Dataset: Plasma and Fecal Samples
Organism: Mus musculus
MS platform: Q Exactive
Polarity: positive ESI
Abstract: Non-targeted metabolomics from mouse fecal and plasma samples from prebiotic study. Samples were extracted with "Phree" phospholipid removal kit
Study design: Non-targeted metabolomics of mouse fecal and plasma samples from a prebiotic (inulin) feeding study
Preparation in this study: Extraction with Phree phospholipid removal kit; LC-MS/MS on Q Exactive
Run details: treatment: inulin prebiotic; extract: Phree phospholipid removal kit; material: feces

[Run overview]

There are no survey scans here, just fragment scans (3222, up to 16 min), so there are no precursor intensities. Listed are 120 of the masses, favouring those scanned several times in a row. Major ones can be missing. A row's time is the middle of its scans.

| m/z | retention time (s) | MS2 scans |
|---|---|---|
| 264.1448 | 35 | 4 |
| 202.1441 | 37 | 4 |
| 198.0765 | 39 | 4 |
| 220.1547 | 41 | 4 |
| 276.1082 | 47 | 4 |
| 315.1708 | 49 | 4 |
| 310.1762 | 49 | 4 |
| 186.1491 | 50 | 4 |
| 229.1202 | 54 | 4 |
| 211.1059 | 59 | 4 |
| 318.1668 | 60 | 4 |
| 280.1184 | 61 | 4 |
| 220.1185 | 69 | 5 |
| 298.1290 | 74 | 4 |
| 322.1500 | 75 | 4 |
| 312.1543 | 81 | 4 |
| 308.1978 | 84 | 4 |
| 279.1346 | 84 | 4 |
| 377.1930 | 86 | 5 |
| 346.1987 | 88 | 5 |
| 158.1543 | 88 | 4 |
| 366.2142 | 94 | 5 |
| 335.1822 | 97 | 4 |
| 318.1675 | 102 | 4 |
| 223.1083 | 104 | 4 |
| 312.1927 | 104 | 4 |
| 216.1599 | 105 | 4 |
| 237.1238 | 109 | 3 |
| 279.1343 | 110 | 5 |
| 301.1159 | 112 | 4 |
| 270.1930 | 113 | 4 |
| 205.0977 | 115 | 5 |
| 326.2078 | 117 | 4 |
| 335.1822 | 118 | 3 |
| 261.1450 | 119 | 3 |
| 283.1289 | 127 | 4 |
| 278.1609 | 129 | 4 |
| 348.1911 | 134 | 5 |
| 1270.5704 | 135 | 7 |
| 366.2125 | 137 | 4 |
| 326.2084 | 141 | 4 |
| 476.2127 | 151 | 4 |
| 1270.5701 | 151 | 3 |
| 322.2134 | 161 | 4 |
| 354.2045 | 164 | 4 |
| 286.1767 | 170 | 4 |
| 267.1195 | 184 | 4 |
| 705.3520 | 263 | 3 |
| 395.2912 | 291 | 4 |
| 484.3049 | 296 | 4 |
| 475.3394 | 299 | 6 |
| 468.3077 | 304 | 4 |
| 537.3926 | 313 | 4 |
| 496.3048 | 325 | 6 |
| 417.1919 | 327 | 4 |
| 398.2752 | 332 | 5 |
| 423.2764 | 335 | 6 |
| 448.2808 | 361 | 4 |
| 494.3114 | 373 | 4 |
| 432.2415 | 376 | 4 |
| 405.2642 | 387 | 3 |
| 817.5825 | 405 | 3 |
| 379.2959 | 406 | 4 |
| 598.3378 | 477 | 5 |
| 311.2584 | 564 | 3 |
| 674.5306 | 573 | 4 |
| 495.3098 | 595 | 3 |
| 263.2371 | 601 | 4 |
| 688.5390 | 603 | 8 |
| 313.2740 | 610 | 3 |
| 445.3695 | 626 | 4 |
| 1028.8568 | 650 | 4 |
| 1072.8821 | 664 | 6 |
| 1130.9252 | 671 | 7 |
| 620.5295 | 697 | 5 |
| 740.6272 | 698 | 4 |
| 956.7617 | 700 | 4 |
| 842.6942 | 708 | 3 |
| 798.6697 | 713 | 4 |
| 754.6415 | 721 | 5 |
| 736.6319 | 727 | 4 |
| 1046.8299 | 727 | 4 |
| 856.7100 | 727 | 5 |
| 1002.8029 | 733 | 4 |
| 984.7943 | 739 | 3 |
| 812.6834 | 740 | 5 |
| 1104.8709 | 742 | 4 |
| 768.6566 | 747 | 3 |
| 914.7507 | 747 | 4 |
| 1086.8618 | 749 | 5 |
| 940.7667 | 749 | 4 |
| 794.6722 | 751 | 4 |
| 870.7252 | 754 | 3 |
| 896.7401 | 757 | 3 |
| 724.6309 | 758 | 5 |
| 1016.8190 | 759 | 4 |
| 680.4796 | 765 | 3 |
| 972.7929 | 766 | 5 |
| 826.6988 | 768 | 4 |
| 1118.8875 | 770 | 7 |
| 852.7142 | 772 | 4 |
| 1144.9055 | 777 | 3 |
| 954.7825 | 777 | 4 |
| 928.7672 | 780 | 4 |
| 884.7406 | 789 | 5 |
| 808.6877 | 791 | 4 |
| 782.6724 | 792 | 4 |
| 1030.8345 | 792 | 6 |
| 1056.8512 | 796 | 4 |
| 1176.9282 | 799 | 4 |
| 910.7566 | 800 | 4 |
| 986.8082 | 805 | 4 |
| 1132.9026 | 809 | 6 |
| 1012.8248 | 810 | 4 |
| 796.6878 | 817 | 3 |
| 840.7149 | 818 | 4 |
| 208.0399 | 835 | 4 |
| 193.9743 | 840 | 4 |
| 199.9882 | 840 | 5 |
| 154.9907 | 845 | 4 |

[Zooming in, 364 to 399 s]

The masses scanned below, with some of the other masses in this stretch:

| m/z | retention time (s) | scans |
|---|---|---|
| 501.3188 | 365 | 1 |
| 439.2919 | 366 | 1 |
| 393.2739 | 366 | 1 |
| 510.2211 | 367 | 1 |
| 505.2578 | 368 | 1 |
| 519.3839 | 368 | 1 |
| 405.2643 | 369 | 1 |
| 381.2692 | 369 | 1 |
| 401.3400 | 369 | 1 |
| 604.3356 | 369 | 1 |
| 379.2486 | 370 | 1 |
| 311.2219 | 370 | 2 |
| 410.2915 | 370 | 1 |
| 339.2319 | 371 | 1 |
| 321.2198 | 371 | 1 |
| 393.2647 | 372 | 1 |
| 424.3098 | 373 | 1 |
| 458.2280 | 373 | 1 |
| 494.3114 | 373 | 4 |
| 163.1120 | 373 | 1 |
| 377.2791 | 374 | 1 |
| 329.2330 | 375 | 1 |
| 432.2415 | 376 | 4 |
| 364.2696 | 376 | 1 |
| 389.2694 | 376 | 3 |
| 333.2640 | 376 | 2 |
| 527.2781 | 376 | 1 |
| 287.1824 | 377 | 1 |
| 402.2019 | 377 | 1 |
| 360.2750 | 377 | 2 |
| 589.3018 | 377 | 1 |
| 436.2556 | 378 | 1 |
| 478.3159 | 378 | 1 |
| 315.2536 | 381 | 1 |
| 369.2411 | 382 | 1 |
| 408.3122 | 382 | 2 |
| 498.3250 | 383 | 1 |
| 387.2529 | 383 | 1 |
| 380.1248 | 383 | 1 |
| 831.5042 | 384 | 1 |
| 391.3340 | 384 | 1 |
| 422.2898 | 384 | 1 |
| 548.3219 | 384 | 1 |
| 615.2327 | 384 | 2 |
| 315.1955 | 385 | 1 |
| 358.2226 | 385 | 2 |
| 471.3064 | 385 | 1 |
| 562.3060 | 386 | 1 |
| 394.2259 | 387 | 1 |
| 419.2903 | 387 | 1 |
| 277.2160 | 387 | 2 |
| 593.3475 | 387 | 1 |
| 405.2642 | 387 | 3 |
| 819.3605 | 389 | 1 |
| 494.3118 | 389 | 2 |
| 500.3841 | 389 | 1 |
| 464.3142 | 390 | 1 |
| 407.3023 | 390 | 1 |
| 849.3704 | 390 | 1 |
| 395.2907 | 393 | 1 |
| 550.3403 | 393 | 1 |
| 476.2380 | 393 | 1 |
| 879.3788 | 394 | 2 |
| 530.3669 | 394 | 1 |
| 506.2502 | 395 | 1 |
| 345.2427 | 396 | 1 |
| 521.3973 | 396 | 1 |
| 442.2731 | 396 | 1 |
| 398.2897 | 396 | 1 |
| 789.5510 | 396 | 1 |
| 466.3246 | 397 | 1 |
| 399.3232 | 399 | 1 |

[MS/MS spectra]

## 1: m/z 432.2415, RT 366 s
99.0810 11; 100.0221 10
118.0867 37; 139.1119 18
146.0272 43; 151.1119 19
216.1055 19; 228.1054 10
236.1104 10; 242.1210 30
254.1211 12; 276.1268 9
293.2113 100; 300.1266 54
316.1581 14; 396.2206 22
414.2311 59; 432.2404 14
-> C21H38NO6S+; most likely C21H37NO6S as [M+H]+. No structure assigned. Confidence 0.92.
Annotated peaks:
- 432.2404 precursor
- 414.2311 C21H36NO5S+
- 396.2206 C21H34NO4S+
- 316.1581 C15H26NO4S+
- 300.1266 C14H22NO4S+
- 293.2113 C18H29O3+
- 276.1268 C12H22NO4S+
- 254.1211 C13H20NO2S+
- 242.1210 C12H20NO2S+
- 236.1104 C13H18NOS+
- 228.1054 C11H18NO2S+
- 216.1055 C10H18NO2S+
- 151.1119 C10H15O+
- 146.0272 C5H8NO2S+
- 139.1119 C9H15O+
- 118.0867 C5H12NO2+
- 100.0221 C4H6NS+
- 99.0810 C6H11O+

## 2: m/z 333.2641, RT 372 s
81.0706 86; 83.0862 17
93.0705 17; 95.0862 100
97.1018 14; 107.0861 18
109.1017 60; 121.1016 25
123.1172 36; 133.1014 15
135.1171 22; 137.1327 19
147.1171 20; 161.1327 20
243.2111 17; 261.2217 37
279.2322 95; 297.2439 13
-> C18H37O5+; most likely C18H36O5 as [M+H]+. No structure assigned. Confidence 1.00.
Annotated peaks:
- 297.2439 C18H33O3+
- 279.2322 C18H31O2+
- 261.2217 C18H29O+
- 243.2111 C18H27+
- 161.1327 C12H17+
- 147.1171 C11H15+
- 137.1327 C10H17+
- 135.1171 C10H15+
- 133.1014 C10H13+
- 123.1172 C9H15+
- 121.1016 C9H13+
- 109.1017 C8H13+
- 107.0861 C8H11+
- 97.1018 C7H13+
- 95.0862 C7H11+
- 93.0705 C7H9+
- 83.0862 C6H11+
- 81.0706 C6H9+

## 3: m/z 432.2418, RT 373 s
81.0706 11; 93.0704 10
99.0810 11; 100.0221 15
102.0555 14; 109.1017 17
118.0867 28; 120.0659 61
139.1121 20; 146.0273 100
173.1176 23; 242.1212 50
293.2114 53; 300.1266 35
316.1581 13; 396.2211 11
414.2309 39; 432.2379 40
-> Best ion formula, uncertain: C21H38NO6S+. Confidence 0.70.
Annotated peaks:
- 432.2379 precursor
- 414.2309 C21H36NO5S+
- 396.2211 C21H34NO4S+
- 316.1581 C15H26NO4S+
- 300.1266 C14H22NO4S+
- 293.2114 C18H29O3+
- 242.1212 C12H20NO2S+
- 173.1176 C9H17O3+
- 146.0273 C5H8NO2S+
- 139.1121 C9H15O+
- 120.0659 C4H10NO3+
- 118.0867 C5H12NO2+
- 109.1017 C8H13+
- 102.0555 C4H8NO2+
- 100.0221 C4H6NS+
- 99.0810 C6H11O+
- 93.0704 C7H9+
- 81.0706 C6H9+

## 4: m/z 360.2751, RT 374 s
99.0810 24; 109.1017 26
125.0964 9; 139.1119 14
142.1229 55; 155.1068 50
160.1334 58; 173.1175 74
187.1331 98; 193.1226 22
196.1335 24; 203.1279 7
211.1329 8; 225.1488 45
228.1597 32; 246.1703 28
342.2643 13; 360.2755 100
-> C19H38NO5+; most likely C19H37NO5 as [M+H]+. No structure assigned. Confidence 0.88.
Annotated peaks:
- 360.2755 precursor
- 342.2643 C19H36NO4+
- 246.1703 C12H24NO4+
- 228.1597 C12H22NO3+
- 203.1279 C10H19O4+
- 196.1335 C11H18NO2+
- 193.1226 C12H17O2+
- 187.1331 C10H19O3+
- 173.1175 C9H17O3+
- 160.1334 C8H18NO2+
- 155.1068 C9H15O2+
- 142.1229 C8H16NO+
- 139.1119 C9H15O+
- 125.0964 C8H13O+
- 109.1017 C8H13+
- 99.0810 C6H11O+

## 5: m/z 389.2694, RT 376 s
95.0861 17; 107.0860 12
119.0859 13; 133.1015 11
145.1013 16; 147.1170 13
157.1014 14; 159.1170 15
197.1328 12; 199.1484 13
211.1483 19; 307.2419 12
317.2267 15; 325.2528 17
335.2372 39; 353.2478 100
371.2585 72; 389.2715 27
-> The ion is C24H37O4+. Confidence 1.00.
Annotated peaks:
- 389.2715 precursor
- 371.2585 C24H35O3+
- 353.2478 C24H33O2+
- 335.2372 C24H31O+
- 325.2528 C23H33O+
- 317.2267 C24H29+
- 307.2419 C23H31+
- 211.1483 C16H19+
- 199.1484 C15H19+
- 197.1328 C15H17+
- 159.1170 C12H15+
- 157.1014 C12H13+
- 147.1170 C11H15+
- 145.1013 C11H13+
- 133.1015 C10H13+
- 119.0859 C9H11+
- 107.0860 C8H11+
- 95.0861 C7H11+

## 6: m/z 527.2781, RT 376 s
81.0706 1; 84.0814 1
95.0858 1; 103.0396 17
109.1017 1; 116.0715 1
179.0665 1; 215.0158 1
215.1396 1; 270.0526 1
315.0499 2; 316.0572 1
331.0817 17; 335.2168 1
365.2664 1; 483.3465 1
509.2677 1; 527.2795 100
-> Fragments with one fitting formula: 103.0396 C4H7O3+, 84.0814 C5H10N+. Tentative formulas, best first: C29H39N2O7+ 0.13. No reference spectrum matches.

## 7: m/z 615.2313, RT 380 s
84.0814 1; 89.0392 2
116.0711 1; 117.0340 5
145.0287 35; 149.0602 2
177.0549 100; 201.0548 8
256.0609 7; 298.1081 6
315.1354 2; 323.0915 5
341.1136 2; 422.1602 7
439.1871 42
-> Best ion formula, uncertain: C34H35N2O9+. Confidence 0.78.
Annotated peaks:
- 439.1871 C24H27N2O6+
- 422.1602 C24H24NO6+
- 323.0915 C19H15O5+
- 298.1081 C17H16NO4+
- 256.0609 C14H10NO4+
- 201.0548 C12H9O3+
- 177.0549 C10H9O3+
- 145.0287 C9H5O2+
- 117.0340 C8H5O+

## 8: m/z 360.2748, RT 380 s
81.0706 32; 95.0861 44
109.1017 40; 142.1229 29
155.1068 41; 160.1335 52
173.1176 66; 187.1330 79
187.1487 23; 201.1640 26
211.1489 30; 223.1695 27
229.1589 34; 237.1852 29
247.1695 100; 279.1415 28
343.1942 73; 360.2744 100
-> C19H38NO5+; most likely C19H37NO5 as [M+H]+. No structure assigned. A better scan would help confirm this. Confidence 0.77.
Annotated peaks:
- 360.2744 precursor
- 247.1695 C16H23O2+
- 229.1589 C16H21O+
- 187.1487 C14H19+
- 187.1330 C10H19O3+
- 173.1176 C9H17O3+
- 160.1335 C8H18NO2+
- 155.1068 C9H15O2+
- 142.1229 C8H16NO+
- 109.1017 C8H13+
- 95.0861 C7H11+
- 81.0706 C6H9+

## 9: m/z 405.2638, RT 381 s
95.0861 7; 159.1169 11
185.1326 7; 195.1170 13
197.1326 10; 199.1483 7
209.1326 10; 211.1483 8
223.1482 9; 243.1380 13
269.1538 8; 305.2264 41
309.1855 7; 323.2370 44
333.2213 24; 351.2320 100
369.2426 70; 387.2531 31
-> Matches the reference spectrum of 3a-7,12-diketo-cholanic-acid. Formula C24H36O5, ion [M+H]+, structure C1CC(O)CC2CC(=O)C3C(CC(=O)C4(C)C(C(C)CCC(=O)O)CCC34)C12C.
Annotated peaks:
- 387.2531 C24H35O4+
- 369.2426 C24H33O3+
- 351.2320 C24H31O2+
- 333.2213 C24H29O+
- 323.2370 C23H31O+
- 309.1855 C21H25O2+
- 305.2264 C23H29+
- 243.1380 C16H19O2+
- 211.1483 C16H19+
- 209.1326 C16H17+
- 199.1483 C15H19+
- 197.1326 C15H17+
- 195.1170 C15H15+
- 185.1326 C14H17+
- 159.1169 C12H15+
- 95.0861 C7H11+

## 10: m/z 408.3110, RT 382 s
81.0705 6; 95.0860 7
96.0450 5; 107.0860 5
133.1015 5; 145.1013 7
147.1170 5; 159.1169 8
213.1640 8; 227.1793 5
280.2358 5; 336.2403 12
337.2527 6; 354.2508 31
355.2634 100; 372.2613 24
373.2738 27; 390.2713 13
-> [M+NH4]+ of C24H38O4; a weak lead is 7alpha-hydroxy-3-oxo-5beta-cholan-24-oate, CC(CCC(=O)O)C1CCC2C3C(O)CC4CC(=O)CCC4(C)C3CCC12C or something close to it. Confidence 0.65. Class: Steroids and steroid derivatives.
Annotated peaks:
- 373.2738 C24H37O3+
- 355.2634 C24H35O2+
- 337.2527 C24H33O+
- 213.1640 C16H21+
- 159.1169 C12H15+
- 147.1170 C11H15+
- 145.1013 C11H13+
- 133.1015 C10H13+
- 107.0860 C8H11+
- 95.0860 C7H11+
- 81.0705 C6H9+

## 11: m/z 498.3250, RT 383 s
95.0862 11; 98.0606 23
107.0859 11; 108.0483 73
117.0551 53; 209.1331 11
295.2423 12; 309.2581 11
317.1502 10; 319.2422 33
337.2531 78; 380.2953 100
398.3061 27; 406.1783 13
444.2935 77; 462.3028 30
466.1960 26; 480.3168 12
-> Tentatively CC(CCC(=O)NCCS(C)=O)C1CCC2C3C(O)CC4CC(O)CCC4(C)C3CC(O)C12C (C27H47NO5S, [M+H]+). Confidence 0.56.
Annotated peaks:
- 480.3168 C27H46NO4S+
- 462.3028 C27H44NO3S+
- 444.2935 C27H42NO2S+
- 398.3061 C26H40NO2+
- 380.2953 C26H38NO+
- 337.2531 C24H33O+
- 319.2422 C24H31+
- 209.1331 C16H17+
- 117.0551 C5H9O3+
- 108.0483 C3H10NOS+
- 107.0859 C8H11+
- 98.0606 C5H8NO+
- 95.0862 C7H11+
Ranked candidates for C27H47NO5S [M+H]+:
- CC(CCC(=O)NCCS(C)=O)C1CCC2C3C(O)CC4CC(O)CCC4(C)C3CC(O)C12C: 56%
- not listed: 44%

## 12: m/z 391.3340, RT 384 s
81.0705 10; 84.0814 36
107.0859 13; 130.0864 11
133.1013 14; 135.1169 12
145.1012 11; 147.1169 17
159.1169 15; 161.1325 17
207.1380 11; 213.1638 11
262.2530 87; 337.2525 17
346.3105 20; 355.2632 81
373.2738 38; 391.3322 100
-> Fragments with one fitting formula: 161.1325 C12H17+, 159.1169 C12H15+, 147.1169 C11H15+, 145.1012 C11H13+, 135.1169 C10H15+, 133.1013 C10H13+, 107.0859 C8H11+, 84.0814 C5H10N+, 81.0705 C6H9+. Commonly read as 84.0814 (lysine or pipecolate immonium), though other structures fit. Formula: undetermined. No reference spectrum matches.

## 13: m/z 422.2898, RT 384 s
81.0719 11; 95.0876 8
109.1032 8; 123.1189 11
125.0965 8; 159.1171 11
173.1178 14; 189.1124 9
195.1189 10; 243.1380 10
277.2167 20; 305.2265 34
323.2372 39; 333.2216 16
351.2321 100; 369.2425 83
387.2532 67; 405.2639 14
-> Appears at about the same time as scan 9, and the two masses fit one molecule, C24H36O5, as [M+H]+ there and [M+NH4]+ here. [M+NH4]+ of C24H36O5; a weak lead is 3a-7,12-diketo-cholanic-acid, CC(CCC(=O)O)C1CCC2C3C(=O)CC4CC(O)CCC4(C)C3CC(=O)C12C or something close to it. Confidence 0.61. Class: Steroids and steroid derivatives.
Annotated peaks:
- 405.2639 C24H37O5+
- 387.2532 C24H35O4+
- 369.2425 C24H33O3+
- 351.2321 C24H31O2+
- 333.2216 C24H29O+
- 323.2372 C23H31O+
- 305.2265 C23H29+
- 277.2167 C18H29O2+
- 189.1124 C9H17O4+
- 173.1178 C9H17O3+
- 159.1171 C12H15+
- 125.0965 C8H13O+
Ranked candidates for C24H36O5 [M+NH4]+:
- 3a-7,12-diketo-cholanic-acid, CC(CCC(=O)O)C1CCC2C3C(=O)CC4CC(O)CCC4(C)C3CC(=O)C12C: 32%
- 3alpha-Hydroxy-1,7-dioxo-5beta-cholan-24-oic Acid, CC(CCC(=O)O)C1CCC2C3C(=O)CC4CC(O)CC(=O)C4(C)C3CCC12C: 5%
- CC(CCC(=O)O)C1CCC2C3CC(=O)C4CC(=O)CCC4(C)C3CC(O)C12C: 3%
- not listed: 60%

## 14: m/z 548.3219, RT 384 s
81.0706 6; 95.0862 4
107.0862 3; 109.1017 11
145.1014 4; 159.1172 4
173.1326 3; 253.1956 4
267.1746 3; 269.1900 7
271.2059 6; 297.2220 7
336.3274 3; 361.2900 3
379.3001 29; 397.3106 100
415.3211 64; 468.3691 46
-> The ion is C27H50NO8S+.

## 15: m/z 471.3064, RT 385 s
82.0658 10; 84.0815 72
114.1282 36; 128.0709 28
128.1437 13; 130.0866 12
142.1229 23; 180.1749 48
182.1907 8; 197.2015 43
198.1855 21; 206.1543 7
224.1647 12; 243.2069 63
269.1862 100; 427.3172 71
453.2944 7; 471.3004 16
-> C24H43N2O7+; most likely C24H42N2O7 as [M+H]+. No structure assigned. A better scan would help confirm this. Confidence 0.74.
Annotated peaks:
- 427.3172 C23H43N2O5+
- 269.1862 C14H25N2O3+
- 243.2069 C13H27N2O2+
- 224.1647 C13H22NO2+
- 206.1543 C13H20NO+
- 198.1855 C12H24NO+
- 197.2015 C12H25N2+
- 182.1907 C12H24N+
- 180.1749 C12H22N+
- 142.1229 C8H16NO+
- 130.0866 C6H12NO2+
- 128.1437 C8H18N+
- 128.0709 C6H10NO2+
- 114.1282 C7H16N+
- 84.0815 C5H10N+
- 82.0658 C5H8N+

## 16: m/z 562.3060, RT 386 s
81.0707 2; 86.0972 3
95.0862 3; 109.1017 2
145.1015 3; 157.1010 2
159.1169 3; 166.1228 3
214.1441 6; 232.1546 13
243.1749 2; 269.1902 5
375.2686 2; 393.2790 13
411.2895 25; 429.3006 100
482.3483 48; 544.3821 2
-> Best ion formula, uncertain: C27H48NO9S+.

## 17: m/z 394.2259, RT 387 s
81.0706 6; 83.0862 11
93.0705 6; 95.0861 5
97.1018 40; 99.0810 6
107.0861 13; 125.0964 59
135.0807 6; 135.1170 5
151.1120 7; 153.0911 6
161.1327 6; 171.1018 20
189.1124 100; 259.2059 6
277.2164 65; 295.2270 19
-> Fragments with one fitting formula: 161.1327 C12H17+, 135.0807 C9H11O+, 125.0964 C8H13O+, 107.0861 C8H11+, 99.0810 C6H11O+, 97.1018 C7H13+, 93.0705 C7H9+, 83.0862 C6H11+, 81.0706 C6H9+. Formula: undetermined. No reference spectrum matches.

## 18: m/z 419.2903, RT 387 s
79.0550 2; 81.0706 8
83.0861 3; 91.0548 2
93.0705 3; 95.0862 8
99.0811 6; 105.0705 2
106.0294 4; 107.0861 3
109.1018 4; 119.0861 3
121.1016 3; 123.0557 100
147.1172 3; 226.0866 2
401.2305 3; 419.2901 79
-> Tentative formulas, best first: C24H39N2O4+ 0.65. Top candidate: [M+H]+ of C24H38N2O4. Under C24H39N2O4+: assigned product ions: 123.0557 C6H7N2O+, 99.0811 C6H11O+, 95.0862 C7H11+, 81.0706 C6H9+. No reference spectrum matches.

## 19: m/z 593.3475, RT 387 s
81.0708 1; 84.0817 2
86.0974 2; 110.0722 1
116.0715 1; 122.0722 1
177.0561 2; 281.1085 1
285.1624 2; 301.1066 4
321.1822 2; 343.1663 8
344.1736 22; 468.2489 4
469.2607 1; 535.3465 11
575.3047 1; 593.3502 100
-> Fragments with one fitting formula: 116.0715 C5H10NO2+, 86.0974 C5H12N+, 84.0817 C5H10N+. Formula: undetermined. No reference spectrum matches.

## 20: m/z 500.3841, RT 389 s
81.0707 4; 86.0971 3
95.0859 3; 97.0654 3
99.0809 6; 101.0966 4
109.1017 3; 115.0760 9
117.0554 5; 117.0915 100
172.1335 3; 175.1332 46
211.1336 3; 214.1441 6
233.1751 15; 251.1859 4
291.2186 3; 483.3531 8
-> Fragments with one fitting formula: 117.0915 C6H13O2+, 115.0760 C6H11O2+, 99.0809 C6H11O+. Formula: undetermined. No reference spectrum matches.

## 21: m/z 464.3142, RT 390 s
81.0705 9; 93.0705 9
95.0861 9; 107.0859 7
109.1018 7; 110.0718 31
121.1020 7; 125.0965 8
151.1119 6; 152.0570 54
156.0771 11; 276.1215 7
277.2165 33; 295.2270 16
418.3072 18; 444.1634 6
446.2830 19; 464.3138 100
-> Best ion formula, uncertain: C25H42N3O5+. A better scan would help confirm this. Confidence 0.85.
Annotated peaks:
- 464.3138 precursor
- 418.3072 C24H40N3O3+
- 295.2270 C18H31O3+
- 277.2165 C18H29O2+
- 156.0771 C6H10N3O2+
- 151.1119 C10H15O+
- 125.0965 C8H13O+
- 121.1020 C9H13+
- 110.0718 C5H8N3+
- 109.1018 C8H13+
- 107.0859 C8H11+
- 95.0861 C7H11+
- 93.0705 C7H9+
- 81.0705 C6H9+

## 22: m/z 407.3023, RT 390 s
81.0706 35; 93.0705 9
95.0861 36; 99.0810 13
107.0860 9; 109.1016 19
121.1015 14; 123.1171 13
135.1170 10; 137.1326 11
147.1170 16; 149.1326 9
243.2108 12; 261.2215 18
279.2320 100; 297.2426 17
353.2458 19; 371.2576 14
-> C21H43O7+; most likely C21H42O7 as [M+H]+. No structure assigned. Confidence 0.75.
Annotated peaks:
- 297.2426 C18H33O3+
- 279.2320 C18H31O2+
- 261.2215 C18H29O+
- 243.2108 C18H27+
- 149.1326 C11H17+
- 147.1170 C11H15+
- 137.1326 C10H17+
- 135.1170 C10H15+
- 123.1171 C9H15+
- 121.1015 C9H13+
- 109.1016 C8H13+
- 107.0860 C8H11+
- 99.0810 C6H11O+
- 95.0861 C7H11+
- 93.0705 C7H9+
- 81.0706 C6H9+

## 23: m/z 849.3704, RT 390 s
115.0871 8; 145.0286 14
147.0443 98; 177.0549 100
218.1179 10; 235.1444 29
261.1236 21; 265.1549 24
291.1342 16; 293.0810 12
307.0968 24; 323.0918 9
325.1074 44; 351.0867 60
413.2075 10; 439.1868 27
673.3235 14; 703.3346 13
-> C47H53N4O11+; most likely C47H52N4O11 as [M+H]+. No structure assigned. Confidence 0.77.
Annotated peaks:
- 703.3346 C38H47N4O9+
- 673.3235 C37H45N4O8+
- 439.1868 C24H27N2O6+
- 413.2075 C23H29N2O5+
- 325.1074 C19H17O5+
- 323.0918 C19H15O5+
- 307.0968 C19H15O4+
- 293.0810 C18H13O4+
- 291.1342 C15H19N2O4+
- 265.1549 C14H21N2O3+
- 261.1236 C14H17N2O3+
- 235.1444 C13H19N2O2+
- 218.1179 C13H16NO2+
- 177.0549 C10H9O3+
- 147.0443 C9H7O2+
- 145.0286 C9H5O2+
- 115.0871 C5H11N2O+

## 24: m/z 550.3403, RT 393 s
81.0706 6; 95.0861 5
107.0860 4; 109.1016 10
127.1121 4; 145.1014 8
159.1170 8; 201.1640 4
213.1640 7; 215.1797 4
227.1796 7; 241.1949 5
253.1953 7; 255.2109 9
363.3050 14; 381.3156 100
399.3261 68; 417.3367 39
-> C27H52NO8S+; most likely C27H48O8S as [M+NH4]+. No structure assigned.

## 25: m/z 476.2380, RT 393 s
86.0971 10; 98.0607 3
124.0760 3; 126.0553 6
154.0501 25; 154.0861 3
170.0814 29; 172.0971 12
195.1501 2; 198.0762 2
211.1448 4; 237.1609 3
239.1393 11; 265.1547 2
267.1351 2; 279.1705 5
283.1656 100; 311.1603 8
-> Fragments with one fitting formula: 126.0553 C6H8NO2+, 86.0971 C5H12N+. Formula: undetermined. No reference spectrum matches.

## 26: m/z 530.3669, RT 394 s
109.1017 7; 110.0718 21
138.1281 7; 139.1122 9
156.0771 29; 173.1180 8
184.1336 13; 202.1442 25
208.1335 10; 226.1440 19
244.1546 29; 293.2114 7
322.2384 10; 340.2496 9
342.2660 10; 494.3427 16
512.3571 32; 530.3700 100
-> Precursor loses H2O to 512.3571. Fragments with one fitting formula: 173.1180 C9H17O3+, 156.0771 C6H10N3O2+, 139.1122 C9H15O+, 138.1281 C9H16N+, 109.1017 C8H13+. Formula: undetermined. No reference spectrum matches.

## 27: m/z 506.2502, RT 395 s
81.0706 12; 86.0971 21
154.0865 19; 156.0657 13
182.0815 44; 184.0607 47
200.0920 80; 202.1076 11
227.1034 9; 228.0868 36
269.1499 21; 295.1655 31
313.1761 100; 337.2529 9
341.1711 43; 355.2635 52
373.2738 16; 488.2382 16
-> Fragments with one fitting formula: 86.0971 C5H12N+, 81.0706 C6H9+. Commonly read as 86.0971 (leucine or isoleucine immonium), though other structures fit. Tentative formulas, best first: C25H36N3O8+ 0.44. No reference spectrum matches.

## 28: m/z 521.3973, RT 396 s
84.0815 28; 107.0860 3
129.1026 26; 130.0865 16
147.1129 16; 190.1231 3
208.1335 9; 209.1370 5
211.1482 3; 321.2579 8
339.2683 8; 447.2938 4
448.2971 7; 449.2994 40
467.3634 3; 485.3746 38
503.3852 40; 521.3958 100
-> Best ion formula, uncertain: C30H53N2O5+. A better scan would help confirm this. Confidence 0.71.
Annotated peaks:
- 521.3958 precursor
- 503.3852 C30H51N2O4+
- 485.3746 C30H49N2O3+
- 467.3634 C30H47N2O2+
- 211.1482 C16H19+
- 208.1335 C12H18NO2+
- 190.1231 C12H16NO+
- 147.1129 C6H15N2O2+
- 130.0865 C6H12NO2+
- 129.1026 C6H13N2O+
- 107.0860 C8H11+
- 84.0815 C5H10N+

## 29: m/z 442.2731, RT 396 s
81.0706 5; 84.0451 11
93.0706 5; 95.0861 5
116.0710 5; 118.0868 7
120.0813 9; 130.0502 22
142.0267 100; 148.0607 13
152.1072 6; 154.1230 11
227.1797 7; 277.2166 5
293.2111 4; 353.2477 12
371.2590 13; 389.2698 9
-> Tentative formulas, best first: C23H41NO5P+ 0.56. Top candidate: [M+H]+ of C23H40NO5P. Under C23H41NO5P+: assigned product ions: 353.2477 C17H38O5P+, 277.2166 C18H29O2+, 227.1797 C17H23+, 154.1230 C9H16NO+, 152.1072 C9H14NO+, 142.0267 C2H9NO4P+, 120.0813 C8H10N+, 118.0868 C5H12NO2+, 116.0710 C5H10NO2+, 95.0861 C7H11+, 93.0706 C7H9+, 84.0451 C4H6NO+, 81.0706 C6H9+. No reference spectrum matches.

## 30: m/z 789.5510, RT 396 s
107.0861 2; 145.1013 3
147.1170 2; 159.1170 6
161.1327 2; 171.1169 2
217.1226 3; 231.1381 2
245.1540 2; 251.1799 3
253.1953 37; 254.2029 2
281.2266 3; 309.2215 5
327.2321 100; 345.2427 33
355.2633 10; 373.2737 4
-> Best ion formula, uncertain: C46H77O10+. A better scan would help confirm this. Confidence 0.68.
Annotated peaks:
- 355.2633 C24H35O2+
- 345.2427 C22H33O3+
- 327.2321 C22H31O2+
- 309.2215 C22H29O+
- 253.1953 C19H25+
- 159.1170 C12H15+

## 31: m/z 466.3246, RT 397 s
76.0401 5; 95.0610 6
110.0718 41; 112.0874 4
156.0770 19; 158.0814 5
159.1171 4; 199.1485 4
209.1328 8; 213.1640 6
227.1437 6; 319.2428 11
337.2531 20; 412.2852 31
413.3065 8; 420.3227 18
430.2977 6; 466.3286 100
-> Fragments with one fitting formula: 159.1171 C12H15+, 156.0770 C6H10N3O2+, 95.0610 C5H7N2+, 76.0401 C2H6NO2+. Formula: undetermined. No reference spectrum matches.

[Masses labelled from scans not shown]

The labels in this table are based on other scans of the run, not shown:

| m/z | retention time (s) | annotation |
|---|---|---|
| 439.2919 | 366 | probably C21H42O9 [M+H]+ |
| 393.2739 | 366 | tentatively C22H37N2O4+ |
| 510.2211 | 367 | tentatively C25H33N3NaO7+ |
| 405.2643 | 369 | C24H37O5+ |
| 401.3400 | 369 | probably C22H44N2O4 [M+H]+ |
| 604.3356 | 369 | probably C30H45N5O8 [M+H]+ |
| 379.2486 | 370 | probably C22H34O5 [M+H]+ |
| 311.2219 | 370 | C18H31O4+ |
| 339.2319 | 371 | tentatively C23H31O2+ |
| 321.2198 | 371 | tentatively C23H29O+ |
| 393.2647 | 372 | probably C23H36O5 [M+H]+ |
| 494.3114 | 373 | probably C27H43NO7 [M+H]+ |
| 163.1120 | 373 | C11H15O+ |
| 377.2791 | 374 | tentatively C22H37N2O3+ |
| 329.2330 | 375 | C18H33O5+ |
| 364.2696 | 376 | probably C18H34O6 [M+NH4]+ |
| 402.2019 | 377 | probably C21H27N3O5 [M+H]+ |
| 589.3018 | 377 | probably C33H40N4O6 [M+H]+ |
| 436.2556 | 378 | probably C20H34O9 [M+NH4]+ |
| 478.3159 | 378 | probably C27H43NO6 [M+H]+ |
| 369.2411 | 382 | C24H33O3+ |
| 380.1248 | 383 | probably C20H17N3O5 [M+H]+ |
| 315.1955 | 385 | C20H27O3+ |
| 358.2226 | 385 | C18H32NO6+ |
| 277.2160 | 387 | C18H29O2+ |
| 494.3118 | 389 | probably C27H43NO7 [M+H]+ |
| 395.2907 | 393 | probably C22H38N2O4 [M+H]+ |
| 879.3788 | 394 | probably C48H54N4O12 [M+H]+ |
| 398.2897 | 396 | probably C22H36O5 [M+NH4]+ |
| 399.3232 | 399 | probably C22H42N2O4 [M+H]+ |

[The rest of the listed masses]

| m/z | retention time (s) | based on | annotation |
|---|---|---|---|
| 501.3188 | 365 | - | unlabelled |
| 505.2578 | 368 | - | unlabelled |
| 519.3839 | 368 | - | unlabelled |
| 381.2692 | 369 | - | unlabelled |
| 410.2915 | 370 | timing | probably [M+NH4]+ of the molecule that gives 393.2647 (C23H36O5) |
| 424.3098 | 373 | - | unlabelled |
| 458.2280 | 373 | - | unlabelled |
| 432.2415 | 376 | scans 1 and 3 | probably C21H37NO6S [M+H]+ |
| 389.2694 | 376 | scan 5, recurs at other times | C24H37O4+ (perhaps background, or a peak's tail) |
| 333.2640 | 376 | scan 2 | probably C18H36O5 [M+H]+ |
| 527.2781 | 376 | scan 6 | unlabelled |
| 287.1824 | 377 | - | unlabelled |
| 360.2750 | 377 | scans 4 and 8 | probably C19H37NO5 [M+H]+ |
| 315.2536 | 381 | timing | probably [M+H-H2O]+ of the molecule that gives 333.2640 (C18H36O5) |
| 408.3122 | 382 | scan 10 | tentatively 7alpha-hydroxy-3-oxo-5beta-cholan-24-oate or an isomer, C24H38O4 [M+NH4]+ |
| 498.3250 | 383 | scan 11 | tentatively CC(CCC(=O)NCCS(C)=O)C1CCC2C3C(O)CC4CC(O)CCC4(C)C3CC(O)C12C, C27H47NO5S [M+H]+ |
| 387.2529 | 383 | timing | probably [M+H-H2O]+ of the molecule that gives 405.2642 (putatively 3a-7,12-diketo-cholanic-acid) |
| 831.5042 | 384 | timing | probably [2M+Na]+ of the molecule that gives 405.2642 (putatively 3a-7,12-diketo-cholanic-acid) |
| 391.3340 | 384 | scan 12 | unlabelled |
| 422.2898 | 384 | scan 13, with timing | probably [M+NH4]+ of the molecule that gives 405.2642 (putatively 3a-7,12-diketo-cholanic-acid) |
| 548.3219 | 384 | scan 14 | probably C27H50NO8S+ |
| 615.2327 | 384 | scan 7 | tentatively C34H35N2O9+ |
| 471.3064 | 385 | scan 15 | probably C24H42N2O7 [M+H]+ |
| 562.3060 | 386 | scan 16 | tentatively C27H48NO9S+ |
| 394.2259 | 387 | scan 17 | unlabelled |
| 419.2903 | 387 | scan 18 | unlabelled |
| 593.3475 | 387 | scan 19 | unlabelled |
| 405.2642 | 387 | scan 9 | putatively 3a-7,12-diketo-cholanic-acid, C24H36O5 [M+H]+ |
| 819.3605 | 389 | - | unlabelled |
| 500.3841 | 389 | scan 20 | unlabelled |
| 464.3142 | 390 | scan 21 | tentatively C25H42N3O5+ |
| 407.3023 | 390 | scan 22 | probably C21H42O7 [M+H]+ |
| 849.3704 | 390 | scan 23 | probably C47H52N4O11 [M+H]+ |
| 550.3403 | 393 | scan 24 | probably C27H48O8S [M+NH4]+ |
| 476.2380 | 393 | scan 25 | unlabelled |
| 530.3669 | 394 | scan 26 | unlabelled |
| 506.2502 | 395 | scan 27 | unlabelled |
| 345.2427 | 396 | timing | probably [M+H-2H2O]+ of the molecule that gives 398.2897 (C22H36O5) |
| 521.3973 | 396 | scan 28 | tentatively C30H53N2O5+ |
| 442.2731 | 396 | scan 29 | unlabelled |
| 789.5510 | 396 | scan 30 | tentatively C46H77O10+ |
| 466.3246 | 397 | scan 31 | unlabelled |

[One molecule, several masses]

- At 372 s, 2 masses probably come from one molecule, C23H36O5: 393.2647 [M+H]+ and 410.2915 [M+NH4]+.
- At 376 s, 2 masses probably come from one molecule, C18H36O5: 333.2640 [M+H]+ and 315.2536 [M+H-H2O]+.
- At 387 s, 4 masses probably come from one molecule, putatively 3a-7,12-diketo-cholanic-acid (C24H36O5): 405.2642 [M+H]+, 422.2898 [M+NH4]+, 387.2529 [M+H-H2O]+ and 831.5042 [2M+Na]+.
- At 396 s, 2 masses probably come from one molecule, C22H36O5: 398.2897 [M+NH4]+ and 345.2427 [M+H-2H2O]+.